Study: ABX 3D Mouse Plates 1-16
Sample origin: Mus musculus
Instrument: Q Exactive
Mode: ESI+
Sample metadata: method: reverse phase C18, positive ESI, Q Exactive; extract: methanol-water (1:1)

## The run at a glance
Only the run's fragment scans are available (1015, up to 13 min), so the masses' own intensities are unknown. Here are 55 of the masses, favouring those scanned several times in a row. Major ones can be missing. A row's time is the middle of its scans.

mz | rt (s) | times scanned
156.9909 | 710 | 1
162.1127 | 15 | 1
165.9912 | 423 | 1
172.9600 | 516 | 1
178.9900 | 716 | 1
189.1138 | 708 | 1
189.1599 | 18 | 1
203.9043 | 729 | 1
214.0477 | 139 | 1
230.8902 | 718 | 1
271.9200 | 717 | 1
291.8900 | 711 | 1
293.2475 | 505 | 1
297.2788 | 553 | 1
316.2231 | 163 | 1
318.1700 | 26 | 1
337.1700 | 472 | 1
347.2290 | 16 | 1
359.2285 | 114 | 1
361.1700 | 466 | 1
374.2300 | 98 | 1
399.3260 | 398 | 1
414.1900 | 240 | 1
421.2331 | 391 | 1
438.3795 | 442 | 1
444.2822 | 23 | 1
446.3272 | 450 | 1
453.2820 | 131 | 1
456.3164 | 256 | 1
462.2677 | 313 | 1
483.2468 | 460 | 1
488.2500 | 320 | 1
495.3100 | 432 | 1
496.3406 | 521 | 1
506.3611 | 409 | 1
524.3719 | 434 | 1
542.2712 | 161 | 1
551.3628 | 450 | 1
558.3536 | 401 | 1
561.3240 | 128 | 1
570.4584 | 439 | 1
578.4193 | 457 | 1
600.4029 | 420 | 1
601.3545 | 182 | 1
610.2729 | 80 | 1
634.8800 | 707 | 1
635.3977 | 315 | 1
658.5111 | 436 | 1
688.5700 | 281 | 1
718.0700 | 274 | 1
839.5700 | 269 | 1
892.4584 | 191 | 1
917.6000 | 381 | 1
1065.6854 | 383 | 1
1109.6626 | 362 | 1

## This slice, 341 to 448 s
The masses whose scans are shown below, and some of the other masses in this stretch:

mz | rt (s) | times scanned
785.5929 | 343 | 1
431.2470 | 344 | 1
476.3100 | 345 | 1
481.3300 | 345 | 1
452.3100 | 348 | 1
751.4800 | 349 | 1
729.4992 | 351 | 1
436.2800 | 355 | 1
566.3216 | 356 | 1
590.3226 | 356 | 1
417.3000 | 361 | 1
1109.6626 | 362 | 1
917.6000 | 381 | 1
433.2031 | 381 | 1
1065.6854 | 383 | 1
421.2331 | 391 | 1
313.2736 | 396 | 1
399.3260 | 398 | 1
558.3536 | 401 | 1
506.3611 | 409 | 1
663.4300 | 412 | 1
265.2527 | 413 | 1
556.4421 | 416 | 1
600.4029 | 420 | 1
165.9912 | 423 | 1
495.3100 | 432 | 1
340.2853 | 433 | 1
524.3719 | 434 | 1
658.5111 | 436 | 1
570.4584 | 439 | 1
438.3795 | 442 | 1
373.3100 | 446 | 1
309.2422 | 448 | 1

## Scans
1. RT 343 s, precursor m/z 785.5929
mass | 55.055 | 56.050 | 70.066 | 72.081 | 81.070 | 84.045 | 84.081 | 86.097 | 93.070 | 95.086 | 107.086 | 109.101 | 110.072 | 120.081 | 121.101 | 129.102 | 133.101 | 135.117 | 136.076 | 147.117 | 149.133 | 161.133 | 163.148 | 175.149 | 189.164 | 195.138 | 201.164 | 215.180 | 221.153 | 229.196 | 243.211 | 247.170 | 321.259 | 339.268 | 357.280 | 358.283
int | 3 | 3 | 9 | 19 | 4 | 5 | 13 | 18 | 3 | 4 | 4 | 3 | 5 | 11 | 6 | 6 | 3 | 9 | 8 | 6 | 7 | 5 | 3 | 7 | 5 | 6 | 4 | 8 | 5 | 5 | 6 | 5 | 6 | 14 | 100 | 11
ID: Small ions: 161.133 C12H17+, 149.133 C11H17+, 147.117 C11H15+, 136.076 C8H10NO+, 135.117 C10H15+, 129.102 C6H13N2O+, 121.101 C9H13+, 120.081 C8H10N+, 86.097 C5H12N+, 84.081 C5H10N+, 72.081 C4H10N+, 70.066 C4H8N+. Possible markers: 86.097 (leucine or isoleucine immonium). Formula: undetermined. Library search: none.

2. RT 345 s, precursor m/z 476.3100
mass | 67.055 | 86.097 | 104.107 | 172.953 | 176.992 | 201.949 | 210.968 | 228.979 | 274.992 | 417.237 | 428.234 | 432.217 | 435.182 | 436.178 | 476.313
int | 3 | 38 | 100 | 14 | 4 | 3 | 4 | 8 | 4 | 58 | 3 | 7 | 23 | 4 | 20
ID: A weak lead: LPC O-14:0, C22H48NO6P, [M+Na]+. This scan alone may not settle the call. Confidence 0.60.
Fragment ions:
- m/z 476.313 C22H48NNaO6P+ precursor
- m/z 417.237 C19H39NaO6P+
- m/z 104.107 C5H14NO+
- m/z 86.097 C5H12N+

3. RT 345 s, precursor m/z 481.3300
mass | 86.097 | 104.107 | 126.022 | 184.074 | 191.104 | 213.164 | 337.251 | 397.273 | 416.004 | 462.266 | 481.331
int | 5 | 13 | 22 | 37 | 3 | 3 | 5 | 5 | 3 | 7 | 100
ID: Small ions: 104.107 C5H14NO+, 86.097 C5H12N+. Possible markers: 104.107 (choline). Formula: undetermined. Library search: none.

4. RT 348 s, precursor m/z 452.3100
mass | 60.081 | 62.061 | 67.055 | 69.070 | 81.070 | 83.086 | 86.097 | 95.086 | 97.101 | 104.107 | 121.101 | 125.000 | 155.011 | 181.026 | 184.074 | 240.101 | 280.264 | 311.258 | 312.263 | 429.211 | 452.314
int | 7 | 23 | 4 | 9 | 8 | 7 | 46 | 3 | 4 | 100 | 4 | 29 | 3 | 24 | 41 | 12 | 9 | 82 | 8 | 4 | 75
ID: Small ions: 104.107 C5H14NO+, 86.097 C5H12N+, 83.086 C6H11+, 81.070 C6H9+, 69.070 C5H9+, 62.061 C2H8NO+, 60.081 C3H10N+. Possible markers: 104.107 (choline). Formula: undetermined. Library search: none.

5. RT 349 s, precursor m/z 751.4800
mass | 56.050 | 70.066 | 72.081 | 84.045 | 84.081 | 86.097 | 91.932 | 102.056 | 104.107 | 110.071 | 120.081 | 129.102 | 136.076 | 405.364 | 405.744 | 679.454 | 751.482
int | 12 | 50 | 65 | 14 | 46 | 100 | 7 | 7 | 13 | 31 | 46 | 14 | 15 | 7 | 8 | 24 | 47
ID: Small ions: 136.076 C8H10NO+, 129.102 C6H13N2O+, 120.081 C8H10N+, 110.071 C5H8N3+, 104.107 C5H14NO+, 102.056 C4H8NO2+, 86.097 C5H12N+, 84.081 C5H10N+, 84.045 C4H6NO+, 72.081 C4H10N+, 70.066 C4H8N+, 56.050 C3H6N+. Possible markers: 136.076 (tyrosine immonium), 120.081 (phenylalanine immonium), 110.071 (histidine immonium). Formula: undetermined. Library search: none.

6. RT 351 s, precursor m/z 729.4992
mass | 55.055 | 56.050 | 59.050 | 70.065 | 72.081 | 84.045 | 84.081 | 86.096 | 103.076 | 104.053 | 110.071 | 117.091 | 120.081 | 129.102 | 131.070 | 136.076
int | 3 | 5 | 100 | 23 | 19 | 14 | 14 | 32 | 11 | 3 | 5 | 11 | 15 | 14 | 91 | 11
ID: Small ions: 136.076 C8H10NO+, 131.070 C6H11O3+, 129.102 C6H13N2O+, 120.081 C8H10N+, 117.091 C6H13O2+, 103.076 C5H11O2+, 86.096 C5H12N+, 84.081 C5H10N+, 84.045 C4H6NO+, 72.081 C4H10N+, 70.065 C4H8N+, 59.050 C3H7O+. Possible markers: 120.081 (phenylalanine immonium), 86.096 (leucine or isoleucine immonium), 70.065 (proline immonium). Formula: undetermined. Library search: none.

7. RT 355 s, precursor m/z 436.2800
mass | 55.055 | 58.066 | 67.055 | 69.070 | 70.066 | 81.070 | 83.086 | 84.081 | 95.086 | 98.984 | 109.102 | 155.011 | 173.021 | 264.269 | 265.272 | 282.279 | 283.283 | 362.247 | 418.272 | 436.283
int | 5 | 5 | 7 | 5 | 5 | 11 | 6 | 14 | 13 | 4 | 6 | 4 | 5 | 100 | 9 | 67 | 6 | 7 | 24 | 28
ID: Likely the lipid LPE O-16:2 (C21H42NO6P, [M+H]+). Confidence 0.75.
Fragment ions:
- m/z 436.283 C21H43NO6P+ precursor
- m/z 418.272 C21H41NO5P+
- m/z 362.247 C18H37NO4P+
- m/z 282.279 C18H36NO+
- m/z 264.269 C18H34N+
- m/z 173.021 C3H10O6P+
- m/z 155.011 C3H8O5P+
- m/z 109.102 C8H13+
- m/z 98.984 H4O4P+
- m/z 95.086 C7H11+
- m/z 84.081 C5H10N+
- m/z 83.086 C6H11+
- m/z 81.070 C6H9+
- m/z 70.066 C4H8N+
- m/z 69.070 C5H9+
- m/z 67.055 C5H7+
- m/z 58.066 C3H8N+
- m/z 55.055 C4H7+

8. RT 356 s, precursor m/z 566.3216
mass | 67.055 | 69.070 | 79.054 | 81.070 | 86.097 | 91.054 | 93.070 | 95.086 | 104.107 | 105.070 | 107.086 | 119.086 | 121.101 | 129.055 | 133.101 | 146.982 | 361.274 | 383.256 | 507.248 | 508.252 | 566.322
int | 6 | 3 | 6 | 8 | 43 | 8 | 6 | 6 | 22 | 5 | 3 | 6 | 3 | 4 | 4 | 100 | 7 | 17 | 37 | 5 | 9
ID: C28H50NNaO7P+; most likely C28H50NO7P as [M+Na]+. No structure assigned. Confidence 0.98.
Fragment ions:
- m/z 566.322 C28H50NNaO7P+ precursor
- m/z 507.248 C25H41NaO7P+
- m/z 361.274 C23H37O3+
- m/z 146.982 C2H5NaO4P+
- m/z 119.086 C9H11+
- m/z 105.070 C8H9+
- m/z 104.107 C5H14NO+
- m/z 95.086 C7H11+
- m/z 93.070 C7H9+
- m/z 91.054 C7H7+
- m/z 86.097 C5H12N+
- m/z 81.070 C6H9+
- m/z 79.054 C6H7+
- m/z 67.055 C5H7+

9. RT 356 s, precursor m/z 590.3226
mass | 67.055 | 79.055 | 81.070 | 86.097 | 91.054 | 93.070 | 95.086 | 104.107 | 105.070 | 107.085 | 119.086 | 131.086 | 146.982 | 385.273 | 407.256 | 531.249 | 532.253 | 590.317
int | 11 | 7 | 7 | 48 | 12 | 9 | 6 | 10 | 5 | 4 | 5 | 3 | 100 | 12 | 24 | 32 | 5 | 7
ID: A weak lead: LPC 22:6, C30H50NO7P, [M+Na]+. Confidence 0.60.
Fragment ions:
- m/z 590.317 C30H50NNaO7P+ precursor
- m/z 531.249 C27H41NaO7P+
- m/z 146.982 C2H5NaO4P+
- m/z 119.086 C9H11+
- m/z 105.070 C8H9+
- m/z 104.107 C5H14NO+
- m/z 95.086 C7H11+
- m/z 93.070 C7H9+
- m/z 91.054 C7H7+
- m/z 86.097 C5H12N+
- m/z 81.070 C6H9+
- m/z 79.055 C6H7+
- m/z 67.055 C5H7+

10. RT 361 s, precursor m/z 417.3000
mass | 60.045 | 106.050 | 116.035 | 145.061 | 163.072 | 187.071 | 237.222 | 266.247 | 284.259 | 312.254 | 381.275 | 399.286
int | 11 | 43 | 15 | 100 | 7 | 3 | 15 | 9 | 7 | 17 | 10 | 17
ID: Small ions: 145.061 C5H9N2O3+, 116.035 C4H6NO3+, 106.050 C3H8NO3+, 60.045 C2H6NO+. Formula: undetermined. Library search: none.

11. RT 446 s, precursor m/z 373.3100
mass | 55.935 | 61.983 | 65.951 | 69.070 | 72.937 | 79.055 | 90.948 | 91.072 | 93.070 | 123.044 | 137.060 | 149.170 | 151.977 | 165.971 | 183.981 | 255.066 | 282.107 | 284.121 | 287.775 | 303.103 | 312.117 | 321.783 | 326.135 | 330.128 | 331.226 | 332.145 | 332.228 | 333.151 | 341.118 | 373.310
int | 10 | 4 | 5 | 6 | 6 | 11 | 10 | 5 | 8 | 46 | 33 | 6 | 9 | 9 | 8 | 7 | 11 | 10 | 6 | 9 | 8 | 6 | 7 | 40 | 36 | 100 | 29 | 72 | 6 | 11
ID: Composition C25H41O2+; not identified further. Another ion of the same compound would help confirm this. Some main peaks are unassigned, so the spectrum may be mixed.

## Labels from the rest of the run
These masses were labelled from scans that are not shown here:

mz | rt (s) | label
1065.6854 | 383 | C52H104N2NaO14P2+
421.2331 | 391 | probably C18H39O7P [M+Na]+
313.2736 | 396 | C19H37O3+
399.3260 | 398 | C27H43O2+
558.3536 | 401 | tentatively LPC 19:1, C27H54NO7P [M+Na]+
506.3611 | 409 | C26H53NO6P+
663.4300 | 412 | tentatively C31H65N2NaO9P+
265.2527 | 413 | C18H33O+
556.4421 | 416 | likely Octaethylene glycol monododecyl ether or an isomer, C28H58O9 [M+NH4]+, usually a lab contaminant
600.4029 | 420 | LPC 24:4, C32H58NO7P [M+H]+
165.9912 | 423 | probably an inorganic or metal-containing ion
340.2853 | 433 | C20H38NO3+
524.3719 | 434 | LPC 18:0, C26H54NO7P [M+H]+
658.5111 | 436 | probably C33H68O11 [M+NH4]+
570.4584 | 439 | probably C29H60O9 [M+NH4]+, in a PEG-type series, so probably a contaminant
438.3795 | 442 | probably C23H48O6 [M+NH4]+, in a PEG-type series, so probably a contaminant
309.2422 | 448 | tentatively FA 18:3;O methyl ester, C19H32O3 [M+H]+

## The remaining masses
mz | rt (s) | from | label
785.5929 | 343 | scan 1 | unknown
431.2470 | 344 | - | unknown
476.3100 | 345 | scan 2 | tentatively LPC O-14:0, C22H48NO6P [M+Na]+
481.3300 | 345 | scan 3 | unknown
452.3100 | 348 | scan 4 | unknown
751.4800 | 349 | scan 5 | unknown
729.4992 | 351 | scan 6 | unknown
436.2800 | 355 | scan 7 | likely LPE O-16:2, C21H42NO6P [M+H]+
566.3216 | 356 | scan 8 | probably C28H50NO7P [M+Na]+
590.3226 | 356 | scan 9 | tentatively LPC 22:6, C30H50NO7P [M+Na]+
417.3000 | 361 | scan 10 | unknown
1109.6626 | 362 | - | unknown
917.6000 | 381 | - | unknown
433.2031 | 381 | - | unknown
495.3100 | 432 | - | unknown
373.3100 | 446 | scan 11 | probably C25H41O2+ (the spectrum may be mixed)